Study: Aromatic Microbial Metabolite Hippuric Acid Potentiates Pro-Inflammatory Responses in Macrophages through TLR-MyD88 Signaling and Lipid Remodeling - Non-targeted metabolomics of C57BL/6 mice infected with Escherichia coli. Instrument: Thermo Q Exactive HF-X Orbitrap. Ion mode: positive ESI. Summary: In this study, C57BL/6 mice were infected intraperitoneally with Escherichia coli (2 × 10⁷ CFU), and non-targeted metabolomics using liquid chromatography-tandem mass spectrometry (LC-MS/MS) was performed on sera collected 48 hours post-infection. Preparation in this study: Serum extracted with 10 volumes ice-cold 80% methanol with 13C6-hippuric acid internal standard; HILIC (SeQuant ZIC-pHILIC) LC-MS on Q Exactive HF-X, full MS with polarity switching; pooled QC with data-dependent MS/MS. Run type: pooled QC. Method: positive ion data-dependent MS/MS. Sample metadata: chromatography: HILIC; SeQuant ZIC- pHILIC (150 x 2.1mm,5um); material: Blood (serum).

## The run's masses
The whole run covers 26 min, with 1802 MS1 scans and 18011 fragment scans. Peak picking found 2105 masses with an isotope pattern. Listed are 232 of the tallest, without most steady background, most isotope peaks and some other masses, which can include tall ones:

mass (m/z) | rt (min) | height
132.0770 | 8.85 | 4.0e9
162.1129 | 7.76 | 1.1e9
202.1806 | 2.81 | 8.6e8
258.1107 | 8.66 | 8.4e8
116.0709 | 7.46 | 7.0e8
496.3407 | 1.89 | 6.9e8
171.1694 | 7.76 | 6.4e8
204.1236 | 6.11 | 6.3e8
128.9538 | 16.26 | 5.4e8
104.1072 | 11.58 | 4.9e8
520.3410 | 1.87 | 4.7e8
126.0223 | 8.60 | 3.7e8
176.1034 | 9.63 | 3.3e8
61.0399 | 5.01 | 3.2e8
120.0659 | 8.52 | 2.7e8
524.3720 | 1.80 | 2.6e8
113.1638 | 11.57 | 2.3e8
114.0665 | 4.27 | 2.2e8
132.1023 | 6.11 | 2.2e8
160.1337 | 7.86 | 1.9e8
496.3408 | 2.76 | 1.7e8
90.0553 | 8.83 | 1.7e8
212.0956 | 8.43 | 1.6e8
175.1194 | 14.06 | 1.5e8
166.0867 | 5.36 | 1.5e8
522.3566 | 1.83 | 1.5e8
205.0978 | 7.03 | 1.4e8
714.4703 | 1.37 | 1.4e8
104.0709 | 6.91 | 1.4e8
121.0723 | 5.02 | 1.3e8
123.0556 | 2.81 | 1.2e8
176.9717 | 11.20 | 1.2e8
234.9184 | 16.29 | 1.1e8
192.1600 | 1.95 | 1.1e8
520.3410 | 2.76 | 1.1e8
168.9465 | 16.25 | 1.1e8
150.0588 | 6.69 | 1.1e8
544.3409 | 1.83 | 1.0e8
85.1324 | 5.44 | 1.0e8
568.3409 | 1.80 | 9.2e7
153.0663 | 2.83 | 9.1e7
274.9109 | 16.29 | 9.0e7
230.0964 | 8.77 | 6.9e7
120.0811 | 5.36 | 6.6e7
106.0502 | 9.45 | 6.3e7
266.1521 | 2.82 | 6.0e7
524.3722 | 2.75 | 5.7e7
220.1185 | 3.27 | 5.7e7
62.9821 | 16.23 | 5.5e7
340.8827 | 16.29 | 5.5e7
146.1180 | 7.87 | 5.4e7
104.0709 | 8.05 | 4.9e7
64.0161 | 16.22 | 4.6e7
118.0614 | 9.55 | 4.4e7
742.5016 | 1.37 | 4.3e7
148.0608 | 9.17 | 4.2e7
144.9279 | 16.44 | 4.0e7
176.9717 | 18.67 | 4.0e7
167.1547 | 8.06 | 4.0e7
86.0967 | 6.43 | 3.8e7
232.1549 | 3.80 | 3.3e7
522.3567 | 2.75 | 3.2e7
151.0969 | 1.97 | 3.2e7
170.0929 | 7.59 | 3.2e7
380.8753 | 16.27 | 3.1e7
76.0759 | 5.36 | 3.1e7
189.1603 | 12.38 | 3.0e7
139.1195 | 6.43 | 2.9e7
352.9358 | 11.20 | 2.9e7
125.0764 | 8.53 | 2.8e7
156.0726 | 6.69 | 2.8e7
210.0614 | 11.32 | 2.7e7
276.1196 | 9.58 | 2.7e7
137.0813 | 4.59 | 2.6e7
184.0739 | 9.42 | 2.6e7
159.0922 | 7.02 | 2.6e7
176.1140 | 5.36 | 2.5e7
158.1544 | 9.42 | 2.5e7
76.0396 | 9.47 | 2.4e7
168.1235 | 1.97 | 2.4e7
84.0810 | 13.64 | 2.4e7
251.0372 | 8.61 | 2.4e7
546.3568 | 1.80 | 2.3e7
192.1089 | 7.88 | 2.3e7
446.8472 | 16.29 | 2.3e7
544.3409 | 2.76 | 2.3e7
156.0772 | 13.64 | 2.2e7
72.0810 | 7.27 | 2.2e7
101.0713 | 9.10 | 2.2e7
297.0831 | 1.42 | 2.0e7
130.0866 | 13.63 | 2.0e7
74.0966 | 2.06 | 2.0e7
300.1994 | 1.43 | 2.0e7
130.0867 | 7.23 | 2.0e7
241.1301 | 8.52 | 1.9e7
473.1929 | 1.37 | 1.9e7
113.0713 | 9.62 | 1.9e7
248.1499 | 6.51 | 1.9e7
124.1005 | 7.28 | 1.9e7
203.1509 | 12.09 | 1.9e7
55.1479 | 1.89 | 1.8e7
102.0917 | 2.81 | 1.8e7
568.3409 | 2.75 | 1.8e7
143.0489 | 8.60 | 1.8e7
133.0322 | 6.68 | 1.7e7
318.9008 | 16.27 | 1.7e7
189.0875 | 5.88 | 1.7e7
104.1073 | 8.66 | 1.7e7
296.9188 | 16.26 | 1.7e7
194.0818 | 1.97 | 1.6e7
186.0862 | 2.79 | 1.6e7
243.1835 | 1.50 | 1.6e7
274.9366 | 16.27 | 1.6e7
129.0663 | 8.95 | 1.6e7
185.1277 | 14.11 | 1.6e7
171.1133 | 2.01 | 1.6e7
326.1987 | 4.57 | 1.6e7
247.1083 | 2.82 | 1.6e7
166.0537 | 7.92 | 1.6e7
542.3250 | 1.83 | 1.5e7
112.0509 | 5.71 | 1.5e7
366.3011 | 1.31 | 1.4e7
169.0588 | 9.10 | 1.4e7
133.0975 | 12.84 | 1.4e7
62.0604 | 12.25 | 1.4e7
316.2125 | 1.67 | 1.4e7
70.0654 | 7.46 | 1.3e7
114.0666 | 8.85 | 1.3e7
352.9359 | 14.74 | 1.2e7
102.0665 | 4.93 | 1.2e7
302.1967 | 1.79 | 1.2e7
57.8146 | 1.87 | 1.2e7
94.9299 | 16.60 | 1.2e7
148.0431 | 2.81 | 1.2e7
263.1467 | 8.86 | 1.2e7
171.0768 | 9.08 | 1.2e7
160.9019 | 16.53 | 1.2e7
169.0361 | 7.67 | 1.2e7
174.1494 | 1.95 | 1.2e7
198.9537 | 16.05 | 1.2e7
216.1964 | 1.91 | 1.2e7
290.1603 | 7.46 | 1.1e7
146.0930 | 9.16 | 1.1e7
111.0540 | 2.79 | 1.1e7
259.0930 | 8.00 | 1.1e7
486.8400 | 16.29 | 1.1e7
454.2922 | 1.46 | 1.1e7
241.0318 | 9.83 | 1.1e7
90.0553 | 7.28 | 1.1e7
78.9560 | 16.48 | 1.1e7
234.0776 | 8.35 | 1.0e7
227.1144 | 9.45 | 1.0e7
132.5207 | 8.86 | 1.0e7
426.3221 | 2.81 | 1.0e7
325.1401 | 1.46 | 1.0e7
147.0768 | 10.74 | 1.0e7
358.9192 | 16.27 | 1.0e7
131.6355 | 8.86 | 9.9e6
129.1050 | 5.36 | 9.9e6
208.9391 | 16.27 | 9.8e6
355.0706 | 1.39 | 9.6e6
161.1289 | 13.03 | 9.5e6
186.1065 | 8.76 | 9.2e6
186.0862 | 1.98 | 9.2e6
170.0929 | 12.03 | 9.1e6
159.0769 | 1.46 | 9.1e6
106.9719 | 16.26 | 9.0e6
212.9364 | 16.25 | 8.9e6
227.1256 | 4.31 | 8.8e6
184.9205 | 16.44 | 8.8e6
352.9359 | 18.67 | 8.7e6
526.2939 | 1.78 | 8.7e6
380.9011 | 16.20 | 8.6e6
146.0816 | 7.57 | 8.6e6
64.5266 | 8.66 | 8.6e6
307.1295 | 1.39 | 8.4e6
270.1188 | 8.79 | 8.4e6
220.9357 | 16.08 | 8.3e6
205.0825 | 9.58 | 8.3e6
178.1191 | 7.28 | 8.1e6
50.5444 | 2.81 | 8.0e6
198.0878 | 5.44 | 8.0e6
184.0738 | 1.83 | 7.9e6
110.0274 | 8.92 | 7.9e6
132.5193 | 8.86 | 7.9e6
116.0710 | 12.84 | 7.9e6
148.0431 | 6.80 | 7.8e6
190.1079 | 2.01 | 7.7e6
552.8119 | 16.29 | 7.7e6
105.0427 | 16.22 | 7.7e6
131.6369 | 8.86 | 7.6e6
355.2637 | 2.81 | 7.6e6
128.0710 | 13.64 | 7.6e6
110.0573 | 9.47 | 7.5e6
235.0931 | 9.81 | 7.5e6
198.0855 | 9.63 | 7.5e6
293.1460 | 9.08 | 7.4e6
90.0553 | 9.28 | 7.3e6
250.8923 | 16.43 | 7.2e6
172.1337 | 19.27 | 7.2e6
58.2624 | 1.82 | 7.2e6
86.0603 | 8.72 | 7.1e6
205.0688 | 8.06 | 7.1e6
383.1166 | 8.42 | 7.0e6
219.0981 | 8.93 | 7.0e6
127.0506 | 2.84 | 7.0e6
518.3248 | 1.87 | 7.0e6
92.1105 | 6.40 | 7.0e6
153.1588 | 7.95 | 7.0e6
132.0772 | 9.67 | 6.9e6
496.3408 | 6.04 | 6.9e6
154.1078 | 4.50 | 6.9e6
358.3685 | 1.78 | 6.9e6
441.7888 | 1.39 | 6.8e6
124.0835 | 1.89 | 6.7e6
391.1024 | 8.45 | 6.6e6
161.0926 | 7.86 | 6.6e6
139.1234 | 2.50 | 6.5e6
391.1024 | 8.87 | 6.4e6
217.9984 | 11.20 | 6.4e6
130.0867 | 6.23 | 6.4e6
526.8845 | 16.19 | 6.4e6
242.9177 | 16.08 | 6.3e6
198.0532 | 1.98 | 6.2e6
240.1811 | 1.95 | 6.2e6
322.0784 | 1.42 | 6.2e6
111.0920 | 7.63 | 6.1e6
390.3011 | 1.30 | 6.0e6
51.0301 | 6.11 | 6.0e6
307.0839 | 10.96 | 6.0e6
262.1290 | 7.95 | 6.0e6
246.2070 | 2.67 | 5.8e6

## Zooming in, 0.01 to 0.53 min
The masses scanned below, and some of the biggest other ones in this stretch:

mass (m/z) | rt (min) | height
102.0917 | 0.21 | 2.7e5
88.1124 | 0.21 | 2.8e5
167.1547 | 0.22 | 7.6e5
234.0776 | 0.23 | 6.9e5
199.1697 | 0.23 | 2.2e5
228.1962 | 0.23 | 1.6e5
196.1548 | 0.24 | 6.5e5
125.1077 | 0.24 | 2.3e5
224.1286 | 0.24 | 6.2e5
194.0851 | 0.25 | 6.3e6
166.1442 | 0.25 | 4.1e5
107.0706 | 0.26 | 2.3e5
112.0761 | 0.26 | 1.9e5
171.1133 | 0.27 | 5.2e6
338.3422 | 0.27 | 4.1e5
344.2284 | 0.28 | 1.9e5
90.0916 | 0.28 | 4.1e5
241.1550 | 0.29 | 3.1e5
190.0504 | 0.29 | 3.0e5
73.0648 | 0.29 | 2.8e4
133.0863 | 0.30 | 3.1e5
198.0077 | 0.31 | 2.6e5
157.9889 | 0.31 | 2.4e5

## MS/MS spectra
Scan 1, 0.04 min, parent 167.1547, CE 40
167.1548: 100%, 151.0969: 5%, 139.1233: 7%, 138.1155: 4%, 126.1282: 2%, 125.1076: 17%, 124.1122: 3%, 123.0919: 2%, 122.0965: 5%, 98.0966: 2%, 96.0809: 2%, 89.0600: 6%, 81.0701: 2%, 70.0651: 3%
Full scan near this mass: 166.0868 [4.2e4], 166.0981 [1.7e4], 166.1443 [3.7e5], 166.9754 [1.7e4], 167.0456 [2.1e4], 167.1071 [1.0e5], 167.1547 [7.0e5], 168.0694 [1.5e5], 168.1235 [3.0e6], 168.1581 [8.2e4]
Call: The ion is C10H19N2+.
Annotated peaks:
167.1548 C10H19N2+ precursor
139.1233 C8H15N2+
126.1282 C8H16N+
125.1076 C7H13N2+
124.1122 C8H14N+
123.0919 C7H11N2+
122.0965 C8H12N+
98.0966 C6H12N+
96.0809 C6H10N+
81.0701 C6H9+
70.0651 C4H8N+

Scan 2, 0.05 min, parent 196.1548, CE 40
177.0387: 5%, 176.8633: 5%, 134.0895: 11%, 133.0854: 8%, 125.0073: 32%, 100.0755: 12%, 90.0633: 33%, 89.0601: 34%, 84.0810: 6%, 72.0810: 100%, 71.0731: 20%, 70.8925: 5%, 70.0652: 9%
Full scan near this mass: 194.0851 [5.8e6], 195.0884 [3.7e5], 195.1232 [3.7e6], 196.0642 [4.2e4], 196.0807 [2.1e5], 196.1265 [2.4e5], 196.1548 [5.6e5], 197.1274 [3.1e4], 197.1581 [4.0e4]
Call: Tentative composition C8H22NO4+. The call may need more than this one scan. The spectrum may be mixed.
Annotated peaks:
133.0854 C6H13O3+
89.0601 C4H9O2+

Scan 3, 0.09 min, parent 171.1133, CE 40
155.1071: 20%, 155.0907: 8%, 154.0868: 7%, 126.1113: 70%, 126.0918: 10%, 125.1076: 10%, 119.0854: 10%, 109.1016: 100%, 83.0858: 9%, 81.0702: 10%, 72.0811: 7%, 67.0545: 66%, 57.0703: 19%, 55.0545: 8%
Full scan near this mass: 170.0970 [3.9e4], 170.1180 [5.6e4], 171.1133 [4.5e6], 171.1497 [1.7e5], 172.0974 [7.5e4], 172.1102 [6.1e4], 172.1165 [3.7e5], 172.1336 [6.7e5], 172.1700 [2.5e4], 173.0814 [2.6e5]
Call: The ion is C8H15N2O2+.

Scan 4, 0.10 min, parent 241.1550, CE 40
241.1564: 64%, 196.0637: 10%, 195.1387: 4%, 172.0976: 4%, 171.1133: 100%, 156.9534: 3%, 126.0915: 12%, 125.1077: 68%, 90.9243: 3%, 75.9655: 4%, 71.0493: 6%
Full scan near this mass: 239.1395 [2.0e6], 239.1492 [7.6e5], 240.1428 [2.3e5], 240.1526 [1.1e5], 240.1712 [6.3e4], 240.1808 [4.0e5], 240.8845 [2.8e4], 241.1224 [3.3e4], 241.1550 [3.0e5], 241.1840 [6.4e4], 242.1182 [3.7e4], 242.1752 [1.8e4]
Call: The ion is C12H21N2O3+. Likely class: Carboxylic acids and derivatives.
Annotated peaks:
241.1564 C12H21N2O3+ precursor
172.0976 C8H14NO3+
171.1133 C8H15N2O2+
126.0915 C7H12NO+
125.1077 C7H13N2+
71.0493 C4H7O+

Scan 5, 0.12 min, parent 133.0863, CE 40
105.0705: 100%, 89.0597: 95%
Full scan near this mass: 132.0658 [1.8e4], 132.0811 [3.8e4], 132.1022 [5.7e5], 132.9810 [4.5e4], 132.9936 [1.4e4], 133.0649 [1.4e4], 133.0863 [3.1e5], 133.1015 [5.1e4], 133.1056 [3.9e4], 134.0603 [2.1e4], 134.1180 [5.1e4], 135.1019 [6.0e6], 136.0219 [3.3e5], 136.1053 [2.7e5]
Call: Tentative composition C6H13O3+. Possibly formed in the source.

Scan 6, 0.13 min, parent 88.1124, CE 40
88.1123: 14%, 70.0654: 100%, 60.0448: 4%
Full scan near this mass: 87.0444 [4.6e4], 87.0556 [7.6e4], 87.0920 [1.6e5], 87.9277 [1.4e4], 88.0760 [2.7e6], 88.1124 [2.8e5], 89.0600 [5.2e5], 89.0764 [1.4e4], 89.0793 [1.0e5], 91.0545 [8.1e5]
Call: Tentative composition C5H14N+. The spectrum may be mixed.

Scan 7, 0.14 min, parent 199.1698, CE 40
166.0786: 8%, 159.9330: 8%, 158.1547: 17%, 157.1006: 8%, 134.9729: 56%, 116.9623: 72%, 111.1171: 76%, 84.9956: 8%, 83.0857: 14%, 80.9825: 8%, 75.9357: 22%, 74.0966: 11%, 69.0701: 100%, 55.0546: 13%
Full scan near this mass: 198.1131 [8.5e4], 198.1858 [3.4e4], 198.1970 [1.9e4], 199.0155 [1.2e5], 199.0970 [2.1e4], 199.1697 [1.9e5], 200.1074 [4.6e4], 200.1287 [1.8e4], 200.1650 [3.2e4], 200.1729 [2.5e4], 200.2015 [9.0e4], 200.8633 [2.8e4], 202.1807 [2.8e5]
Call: The ion is C12H23O2+. This scan alone may not settle the call.
Chance of each structure for C12H22O2 [M+H]+:
1-Octen-3-yl butyrate, C=CC(CCCCC)OC(=O)CCC: 11%
2-Octenyl butyrate, CCCCCC=CCOC(=O)CCC: 5%
not listed: 84%
Annotated peaks:
111.1171 C8H15+
83.0857 C6H11+
69.0701 C5H9+
55.0546 C4H7+

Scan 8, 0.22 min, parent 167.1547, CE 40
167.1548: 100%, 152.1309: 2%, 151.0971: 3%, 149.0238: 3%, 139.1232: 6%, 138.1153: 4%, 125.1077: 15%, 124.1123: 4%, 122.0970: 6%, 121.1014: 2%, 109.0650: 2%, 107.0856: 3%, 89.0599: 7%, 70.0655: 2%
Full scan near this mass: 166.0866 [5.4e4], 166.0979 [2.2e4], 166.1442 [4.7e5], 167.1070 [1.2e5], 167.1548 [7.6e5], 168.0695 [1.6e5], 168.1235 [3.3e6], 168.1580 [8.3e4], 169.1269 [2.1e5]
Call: The ion is C10H19N2+.
Annotated peaks:
167.1548 C10H19N2+ precursor
139.1232 C8H15N2+
125.1077 C7H13N2+
124.1123 C8H14N+
122.0970 C8H12N+
121.1014 C9H13+
107.0856 C8H11+
70.0655 C4H8N+

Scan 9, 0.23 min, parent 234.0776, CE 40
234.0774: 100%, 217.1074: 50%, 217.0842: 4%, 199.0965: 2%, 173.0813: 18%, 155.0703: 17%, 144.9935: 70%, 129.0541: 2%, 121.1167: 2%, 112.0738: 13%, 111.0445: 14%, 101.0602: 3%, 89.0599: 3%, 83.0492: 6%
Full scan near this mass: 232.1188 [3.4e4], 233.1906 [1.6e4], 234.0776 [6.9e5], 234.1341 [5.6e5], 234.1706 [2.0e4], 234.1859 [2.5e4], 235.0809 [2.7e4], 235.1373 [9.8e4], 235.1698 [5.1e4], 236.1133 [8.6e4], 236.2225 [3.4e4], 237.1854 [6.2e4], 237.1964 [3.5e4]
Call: Ion C7H17NNaO4S+, likely [M+Na]+ of C7H17NO4S; structure open. Likely class: Organic sulfonic acids and derivatives.
Chance of each structure for C7H17NO4S [M+Na]+:
C[N+](C)(CCO)CCCS(=O)(=O)[O-]: 35%
not listed: 65%
Annotated peaks:
234.0774 C7H17NNaO4S+ precursor
144.9935 C3H6NaO3S+
112.0738 C4H11NNaO+
111.0445 C6H7O2+
101.0602 C5H9O2+
89.0599 C4H9O2+
83.0492 C5H7O+

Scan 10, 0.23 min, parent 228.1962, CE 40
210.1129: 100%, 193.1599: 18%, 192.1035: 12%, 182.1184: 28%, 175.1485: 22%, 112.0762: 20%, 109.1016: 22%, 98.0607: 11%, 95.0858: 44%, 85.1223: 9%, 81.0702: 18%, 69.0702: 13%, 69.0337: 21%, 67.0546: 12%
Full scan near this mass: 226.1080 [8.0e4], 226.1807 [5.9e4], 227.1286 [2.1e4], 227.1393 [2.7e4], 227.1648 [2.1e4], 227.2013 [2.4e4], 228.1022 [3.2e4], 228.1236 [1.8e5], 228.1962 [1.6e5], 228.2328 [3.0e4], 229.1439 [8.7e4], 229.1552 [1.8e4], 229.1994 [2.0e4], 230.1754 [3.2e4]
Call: The ion is C13H26NO2+. The spectrum may be mixed.
Chance of each structure for C13H25NO2 [M+H]+:
13-aminotridec-8-enoic acid, NCCCCC=CCCCCCCC(=O)O: 12%
not listed: 88%
Annotated peaks:
193.1599 C13H21O+
175.1485 C13H19+
112.0762 C6H10NO+
109.1016 C8H13+
98.0607 C5H8NO+
95.0858 C7H11+
81.0702 C6H9+
69.0702 C5H9+
69.0337 C4H5O+
67.0546 C5H7+

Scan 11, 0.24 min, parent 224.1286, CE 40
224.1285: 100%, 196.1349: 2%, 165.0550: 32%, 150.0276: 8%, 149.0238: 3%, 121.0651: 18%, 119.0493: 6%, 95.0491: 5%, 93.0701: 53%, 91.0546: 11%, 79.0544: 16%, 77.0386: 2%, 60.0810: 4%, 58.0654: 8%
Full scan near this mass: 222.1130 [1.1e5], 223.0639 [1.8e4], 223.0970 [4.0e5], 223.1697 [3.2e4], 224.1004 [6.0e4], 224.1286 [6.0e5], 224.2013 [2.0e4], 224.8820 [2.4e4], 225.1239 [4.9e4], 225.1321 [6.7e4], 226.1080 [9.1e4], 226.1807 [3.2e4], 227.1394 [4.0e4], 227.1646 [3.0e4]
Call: The ion is C12H18NO3+.
Chance of each structure for C12H18NO3 [M]+:
tyrosine betaine, C[N+](C)(C)C(Cc1ccc(O)cc1)C(=O)O: 10%
C[N+](C)(C)CC(OC(=O)O)c1ccccc1 (in silico): 5%
not listed: 85%
Annotated peaks:
224.1285 C12H18NO3+ precursor
165.0550 C9H9O3+
121.0651 C8H9O+
119.0493 C8H7O+
95.0491 C6H7O+
93.0701 C7H9+
91.0546 C7H7+
79.0544 C6H7+
77.0386 C6H5+
60.0810 C3H10N+
58.0654 C3H8N+

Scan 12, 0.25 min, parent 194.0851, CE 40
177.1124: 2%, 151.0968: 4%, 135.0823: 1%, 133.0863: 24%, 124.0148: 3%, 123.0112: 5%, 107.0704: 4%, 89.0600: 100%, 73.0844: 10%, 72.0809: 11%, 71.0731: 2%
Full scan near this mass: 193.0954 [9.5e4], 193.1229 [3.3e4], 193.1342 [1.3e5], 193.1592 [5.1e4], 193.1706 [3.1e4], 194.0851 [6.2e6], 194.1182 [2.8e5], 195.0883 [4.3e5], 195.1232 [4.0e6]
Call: The ion is C7H16NO3S+.
Annotated peaks:
133.0863 C6H13O3+
123.0112 C3H7O3S+
89.0600 C4H9O2+
72.0809 C4H10N+

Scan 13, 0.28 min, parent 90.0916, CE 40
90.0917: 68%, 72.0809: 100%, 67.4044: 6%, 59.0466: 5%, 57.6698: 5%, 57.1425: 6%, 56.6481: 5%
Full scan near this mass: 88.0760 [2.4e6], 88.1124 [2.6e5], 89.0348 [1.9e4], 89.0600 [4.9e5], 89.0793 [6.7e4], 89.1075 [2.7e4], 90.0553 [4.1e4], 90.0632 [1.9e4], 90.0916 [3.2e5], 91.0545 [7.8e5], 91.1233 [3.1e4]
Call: Ion C4H12NO+, likely [M+H]+ of C4H11NO; structure open. This scan alone may not settle the call.
Chance of each structure for C4H11NO [M+H]+:
Dimethylethanolamine, CN(C)CCO: 37%
2-(ethylamino)ethanol, CCNCCO: 8%
N-methylpropan-1-amine oxide, CCC[NH+](C)[O-]: 6%
not listed: 49%
Annotated peaks:
90.0917 C4H12NO+ precursor
72.0809 C4H10N+

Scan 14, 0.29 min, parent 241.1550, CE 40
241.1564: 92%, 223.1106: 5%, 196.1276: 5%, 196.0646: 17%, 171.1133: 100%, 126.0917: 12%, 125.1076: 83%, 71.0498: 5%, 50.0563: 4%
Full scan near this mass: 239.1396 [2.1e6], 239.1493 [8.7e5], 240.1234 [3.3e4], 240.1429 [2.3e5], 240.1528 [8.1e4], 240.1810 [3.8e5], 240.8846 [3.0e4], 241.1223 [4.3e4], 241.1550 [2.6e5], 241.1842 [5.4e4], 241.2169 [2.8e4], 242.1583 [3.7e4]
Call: The ion is C12H21N2O3+. Likely class: Carboxylic acids and derivatives.
Annotated peaks:
241.1564 C12H21N2O3+ precursor
171.1133 C8H15N2O2+
126.0917 C7H12NO+
125.1076 C7H13N2+
71.0498 C4H7O+

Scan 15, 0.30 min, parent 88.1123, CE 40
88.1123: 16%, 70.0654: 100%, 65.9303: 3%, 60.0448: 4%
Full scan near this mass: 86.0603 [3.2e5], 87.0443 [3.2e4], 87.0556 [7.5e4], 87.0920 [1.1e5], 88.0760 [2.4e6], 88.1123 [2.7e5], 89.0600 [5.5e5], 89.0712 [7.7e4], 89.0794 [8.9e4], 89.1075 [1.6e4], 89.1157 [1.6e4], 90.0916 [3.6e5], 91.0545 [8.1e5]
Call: The ion is C5H14N+. The spectrum may be mixed.

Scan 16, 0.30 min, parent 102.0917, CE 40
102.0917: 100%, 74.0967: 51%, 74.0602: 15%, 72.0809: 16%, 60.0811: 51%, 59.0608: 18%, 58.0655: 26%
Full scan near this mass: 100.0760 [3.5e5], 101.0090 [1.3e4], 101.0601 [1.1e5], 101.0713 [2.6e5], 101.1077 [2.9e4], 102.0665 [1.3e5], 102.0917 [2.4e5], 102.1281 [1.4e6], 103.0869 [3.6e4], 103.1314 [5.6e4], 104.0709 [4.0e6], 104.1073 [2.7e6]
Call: The ion is C5H12NO+.
Annotated peaks:
102.0917 C5H12NO+ precursor
74.0967 C4H12N+
74.0602 C3H8NO+
72.0809 C4H10N+
60.0811 C3H10N+
58.0655 C3H8N+

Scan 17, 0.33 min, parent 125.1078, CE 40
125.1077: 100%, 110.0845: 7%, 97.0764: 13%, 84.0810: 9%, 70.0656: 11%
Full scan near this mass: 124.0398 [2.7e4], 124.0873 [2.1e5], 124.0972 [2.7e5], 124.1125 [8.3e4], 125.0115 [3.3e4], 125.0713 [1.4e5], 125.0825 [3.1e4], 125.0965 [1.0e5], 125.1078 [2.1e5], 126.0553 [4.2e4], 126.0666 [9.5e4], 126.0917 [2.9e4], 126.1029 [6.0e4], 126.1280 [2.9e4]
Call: The ion is C7H13N2+.
Annotated peaks:
125.1077 C7H13N2+ precursor
97.0764 C5H9N2+
84.0810 C5H10N+
70.0656 C4H8N+

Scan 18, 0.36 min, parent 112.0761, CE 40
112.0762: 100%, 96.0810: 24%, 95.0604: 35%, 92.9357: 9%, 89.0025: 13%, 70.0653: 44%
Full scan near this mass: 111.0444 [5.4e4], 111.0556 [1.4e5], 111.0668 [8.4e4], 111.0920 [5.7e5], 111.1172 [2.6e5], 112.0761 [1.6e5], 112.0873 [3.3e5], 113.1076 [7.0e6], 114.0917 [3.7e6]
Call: Ion C6H10NO+, likely [M+H]+ of C6H9NO; structure open. The spectrum may be mixed.

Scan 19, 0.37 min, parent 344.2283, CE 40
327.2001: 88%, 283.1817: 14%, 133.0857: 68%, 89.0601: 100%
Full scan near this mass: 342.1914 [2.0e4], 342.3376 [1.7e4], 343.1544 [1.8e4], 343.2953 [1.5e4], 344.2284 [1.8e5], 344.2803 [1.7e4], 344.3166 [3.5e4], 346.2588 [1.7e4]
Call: heptaethylene glycol, OCCOCCOCCOCCOCCOCCOCCO or a close isomer (C14H30O8, [M+NH4]+). Likely class: Organooxygen compounds.
Chance of each structure for C14H30O8 [M+NH4]+:
heptaethylene glycol, OCCOCCOCCOCCOCCOCCOCCO: 47%
not listed: 53%
Annotated peaks:
133.0857 C6H13O3+
89.0601 C4H9O2+

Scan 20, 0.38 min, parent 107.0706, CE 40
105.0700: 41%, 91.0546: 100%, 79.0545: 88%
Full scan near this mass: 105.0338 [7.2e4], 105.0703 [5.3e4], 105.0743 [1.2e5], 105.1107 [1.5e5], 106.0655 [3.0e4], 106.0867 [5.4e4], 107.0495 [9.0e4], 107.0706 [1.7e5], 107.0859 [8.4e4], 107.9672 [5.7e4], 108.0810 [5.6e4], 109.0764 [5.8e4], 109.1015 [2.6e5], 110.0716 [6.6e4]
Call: Ion C4H11O3+, likely [M+H]+ of C4H10O3; structure open. The spectrum may be mixed.

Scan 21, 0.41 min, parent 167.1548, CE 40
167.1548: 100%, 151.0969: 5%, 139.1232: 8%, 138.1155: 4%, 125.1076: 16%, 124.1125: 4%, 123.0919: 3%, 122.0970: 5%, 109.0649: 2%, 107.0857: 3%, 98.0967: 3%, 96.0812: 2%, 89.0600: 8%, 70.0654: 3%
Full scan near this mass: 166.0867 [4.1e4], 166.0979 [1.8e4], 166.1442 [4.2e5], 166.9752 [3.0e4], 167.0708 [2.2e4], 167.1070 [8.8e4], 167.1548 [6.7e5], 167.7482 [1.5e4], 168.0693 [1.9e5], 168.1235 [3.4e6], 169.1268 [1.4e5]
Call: The ion is C10H19N2+.
Annotated peaks:
167.1548 C10H19N2+ precursor
139.1232 C8H15N2+
125.1076 C7H13N2+
124.1125 C8H14N+
123.0919 C7H11N2+
122.0970 C8H12N+
107.0857 C8H11+
98.0967 C6H12N+
96.0812 C6H10N+
70.0654 C4H8N+

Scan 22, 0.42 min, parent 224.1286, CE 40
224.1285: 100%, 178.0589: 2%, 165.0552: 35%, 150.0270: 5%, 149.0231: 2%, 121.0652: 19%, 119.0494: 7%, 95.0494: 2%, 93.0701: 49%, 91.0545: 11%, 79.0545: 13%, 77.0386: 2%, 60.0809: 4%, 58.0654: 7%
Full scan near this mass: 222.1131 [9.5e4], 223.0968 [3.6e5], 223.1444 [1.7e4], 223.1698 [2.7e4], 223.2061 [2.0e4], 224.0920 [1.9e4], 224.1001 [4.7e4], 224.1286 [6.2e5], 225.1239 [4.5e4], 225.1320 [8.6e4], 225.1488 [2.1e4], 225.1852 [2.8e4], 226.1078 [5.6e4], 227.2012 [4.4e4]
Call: The ion is C12H18NO3+.
Chance of each structure for C12H18NO3 [M]+:
tyrosine betaine, C[N+](C)(C)C(Cc1ccc(O)cc1)C(=O)O: 10%
C[N+](C)(C)CC(OC(=O)O)c1ccccc1 (in silico): 5%
not listed: 85%
Annotated peaks:
224.1285 C12H18NO3+ precursor
165.0552 C9H9O3+
121.0652 C8H9O+
119.0494 C8H7O+
95.0494 C6H7O+
93.0701 C7H9+
91.0545 C7H7+
79.0545 C6H7+
60.0809 C3H10N+
58.0654 C3H8N+

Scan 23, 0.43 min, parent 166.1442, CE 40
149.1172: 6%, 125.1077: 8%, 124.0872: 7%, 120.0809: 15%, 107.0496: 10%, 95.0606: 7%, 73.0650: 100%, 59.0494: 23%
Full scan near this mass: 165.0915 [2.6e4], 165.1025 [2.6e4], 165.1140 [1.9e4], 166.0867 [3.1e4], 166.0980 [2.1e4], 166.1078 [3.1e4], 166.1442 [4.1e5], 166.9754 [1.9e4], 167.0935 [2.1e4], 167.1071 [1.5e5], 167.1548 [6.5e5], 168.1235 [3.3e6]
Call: Ion C7H20NO3+, likely [M+NH4]+ of C7H16O3; structure open. Likely class: Organooxygen compounds.
Chance of each structure for C7H16O3 [M+NH4]+:
1-(1-methoxypropan-2-yloxy)propan-2-ol, COCC(C)OCC(C)O: 9%
1-(2-methoxypropoxy)propan-2-ol, COC(C)COCC(C)O: 4%
2-(1-methoxypropan-2-yloxy)propan-1-ol, COCC(C)OC(C)CO: 4%
1-ethoxy-2-(2-methoxyethoxy)ethane, CCOCCOCCOC: 3%
not listed: 80%
Annotated peaks:
149.1172 C7H17O3+
73.0650 C4H9O+
59.0494 C3H7O+

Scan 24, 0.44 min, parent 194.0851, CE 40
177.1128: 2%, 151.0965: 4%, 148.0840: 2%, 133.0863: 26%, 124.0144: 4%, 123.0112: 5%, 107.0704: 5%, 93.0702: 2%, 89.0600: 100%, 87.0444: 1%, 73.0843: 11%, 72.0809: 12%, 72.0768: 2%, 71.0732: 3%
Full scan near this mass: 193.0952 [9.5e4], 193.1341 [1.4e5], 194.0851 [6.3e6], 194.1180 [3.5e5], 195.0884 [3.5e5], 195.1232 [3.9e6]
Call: The ion is C7H16NO3S+.
Annotated peaks:
133.0863 C6H13O3+
123.0112 C3H7O3S+
107.0704 C4H11O3+
89.0600 C4H9O2+
72.0809 C4H10N+

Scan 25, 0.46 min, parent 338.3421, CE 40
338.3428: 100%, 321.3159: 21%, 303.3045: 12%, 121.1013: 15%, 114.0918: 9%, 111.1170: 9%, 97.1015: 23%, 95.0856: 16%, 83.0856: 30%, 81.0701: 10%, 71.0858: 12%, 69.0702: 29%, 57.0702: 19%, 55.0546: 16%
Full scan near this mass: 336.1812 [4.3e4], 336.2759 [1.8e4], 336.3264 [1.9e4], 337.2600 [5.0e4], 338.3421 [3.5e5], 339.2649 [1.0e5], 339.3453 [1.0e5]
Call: [M+H]+ of C22H43NO. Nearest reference: FA 22:1 amide; the fit is partial. Double-bond position and branching are not determined.
Annotated peaks:
338.3428 C22H44NO+ precursor
321.3159 C22H41O+
303.3045 C22H39+
121.1013 C9H13+
114.0918 C6H12NO+
111.1170 C8H15+
97.1015 C7H13+
95.0856 C7H11+
83.0856 C6H11+
81.0701 C6H9+
71.0858 C5H11+
69.0702 C5H9+
57.0702 C4H9+
55.0546 C4H7+

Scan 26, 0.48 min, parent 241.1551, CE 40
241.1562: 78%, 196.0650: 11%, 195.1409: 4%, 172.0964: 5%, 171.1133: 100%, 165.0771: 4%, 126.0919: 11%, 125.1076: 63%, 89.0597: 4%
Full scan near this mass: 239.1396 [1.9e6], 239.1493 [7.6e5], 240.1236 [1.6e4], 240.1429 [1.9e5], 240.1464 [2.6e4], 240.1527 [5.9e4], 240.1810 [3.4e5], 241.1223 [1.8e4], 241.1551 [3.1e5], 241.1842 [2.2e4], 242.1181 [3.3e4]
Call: The ion is C12H21N2O3+. Likely class: Carboxylic acids and derivatives.
Annotated peaks:
241.1562 C12H21N2O3+ precursor
172.0964 C8H14NO3+
171.1133 C8H15N2O2+
126.0919 C7H12NO+
125.1076 C7H13N2+

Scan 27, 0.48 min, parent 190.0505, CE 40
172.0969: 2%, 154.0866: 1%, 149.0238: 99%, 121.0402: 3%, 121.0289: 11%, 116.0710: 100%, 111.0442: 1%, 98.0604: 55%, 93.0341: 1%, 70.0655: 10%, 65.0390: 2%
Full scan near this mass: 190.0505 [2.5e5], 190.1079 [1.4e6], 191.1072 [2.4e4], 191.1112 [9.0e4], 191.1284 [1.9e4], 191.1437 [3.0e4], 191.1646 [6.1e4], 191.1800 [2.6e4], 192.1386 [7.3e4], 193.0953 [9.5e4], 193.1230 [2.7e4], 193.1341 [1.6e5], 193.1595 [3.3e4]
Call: Tentative composition C10H8NO3+. The spectrum may be mixed.

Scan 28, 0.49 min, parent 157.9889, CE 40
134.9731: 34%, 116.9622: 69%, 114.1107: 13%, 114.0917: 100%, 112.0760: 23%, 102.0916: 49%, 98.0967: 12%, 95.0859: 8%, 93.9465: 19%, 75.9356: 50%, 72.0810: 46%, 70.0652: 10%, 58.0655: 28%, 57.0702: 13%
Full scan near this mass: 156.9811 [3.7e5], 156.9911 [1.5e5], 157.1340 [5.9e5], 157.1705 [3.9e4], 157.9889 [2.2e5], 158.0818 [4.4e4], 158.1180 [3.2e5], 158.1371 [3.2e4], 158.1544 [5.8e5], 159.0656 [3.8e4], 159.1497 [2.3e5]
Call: No annotation. The spectrum may be mixed.

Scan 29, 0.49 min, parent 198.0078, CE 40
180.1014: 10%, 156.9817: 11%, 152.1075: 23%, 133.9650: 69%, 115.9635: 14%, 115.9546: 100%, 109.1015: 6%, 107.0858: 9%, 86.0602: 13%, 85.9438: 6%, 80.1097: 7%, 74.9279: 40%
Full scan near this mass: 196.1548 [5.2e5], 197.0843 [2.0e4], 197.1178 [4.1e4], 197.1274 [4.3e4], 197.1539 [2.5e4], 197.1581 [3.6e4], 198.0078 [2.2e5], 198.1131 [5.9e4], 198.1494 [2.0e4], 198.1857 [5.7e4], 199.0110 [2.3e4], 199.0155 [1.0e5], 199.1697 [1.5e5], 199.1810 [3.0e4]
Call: Likely inorganic or metal-containing ion.

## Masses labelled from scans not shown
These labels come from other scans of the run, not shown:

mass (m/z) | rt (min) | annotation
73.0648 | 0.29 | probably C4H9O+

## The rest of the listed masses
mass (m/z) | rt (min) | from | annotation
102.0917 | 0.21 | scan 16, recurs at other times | C5H12NO+ (perhaps background, or a peak's tail)
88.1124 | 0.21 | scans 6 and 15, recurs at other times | tentatively C5H14N+ (the spectrum may be mixed) (perhaps background, or a peak's tail)
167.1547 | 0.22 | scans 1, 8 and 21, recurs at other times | C10H19N2+ (perhaps background, or a peak's tail)
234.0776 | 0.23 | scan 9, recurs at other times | probably C7H17NO4S [M+Na]+ (perhaps background, or a peak's tail)
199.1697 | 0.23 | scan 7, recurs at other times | probably C12H23O2+ (perhaps background, or a peak's tail)
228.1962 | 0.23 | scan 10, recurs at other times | C13H26NO2+ (the spectrum may be mixed) (perhaps background, or a peak's tail)
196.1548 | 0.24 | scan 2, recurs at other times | tentatively C8H22NO4+ (the spectrum may be mixed) (perhaps background, or a peak's tail)
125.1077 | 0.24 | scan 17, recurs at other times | C7H13N2+ (perhaps background, or a peak's tail)
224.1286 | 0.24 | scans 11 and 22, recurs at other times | C12H18NO3+ (perhaps background, or a peak's tail)
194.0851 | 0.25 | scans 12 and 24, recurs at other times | C7H16NO3S+ (perhaps background, or a peak's tail)
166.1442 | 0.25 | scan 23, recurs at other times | probably C7H16O3 [M+NH4]+ (perhaps background, or a peak's tail)
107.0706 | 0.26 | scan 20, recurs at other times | probably C4H10O3 [M+H]+ (the spectrum may be mixed) (perhaps background, or a peak's tail)
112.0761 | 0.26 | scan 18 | probably C6H9NO [M+H]+ (the spectrum may be mixed)
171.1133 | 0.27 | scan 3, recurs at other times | probably C8H15N2O2+ (perhaps background, or a peak's tail)
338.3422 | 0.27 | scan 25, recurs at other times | tentatively FA 22:1 amide or an isomer, C22H43NO [M+H]+, usually a lab contaminant (perhaps background, or a peak's tail)
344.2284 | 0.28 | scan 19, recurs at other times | heptaethylene glycol or an isomer, C14H30O8 [M+NH4]+, usually a lab contaminant (perhaps background, or a peak's tail)
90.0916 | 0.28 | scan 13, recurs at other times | probably C4H11NO [M+H]+ (perhaps background, or a peak's tail)
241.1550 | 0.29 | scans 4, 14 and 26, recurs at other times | C12H21N2O3+ (perhaps background, or a peak's tail)
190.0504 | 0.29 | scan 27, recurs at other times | tentatively C10H8NO3+ (the spectrum may be mixed) (perhaps background, or a peak's tail)
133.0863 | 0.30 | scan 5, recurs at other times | tentatively C6H13O3+ (perhaps background, or a peak's tail)
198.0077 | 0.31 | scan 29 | probably an inorganic or metal-containing ion
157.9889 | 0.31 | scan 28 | no label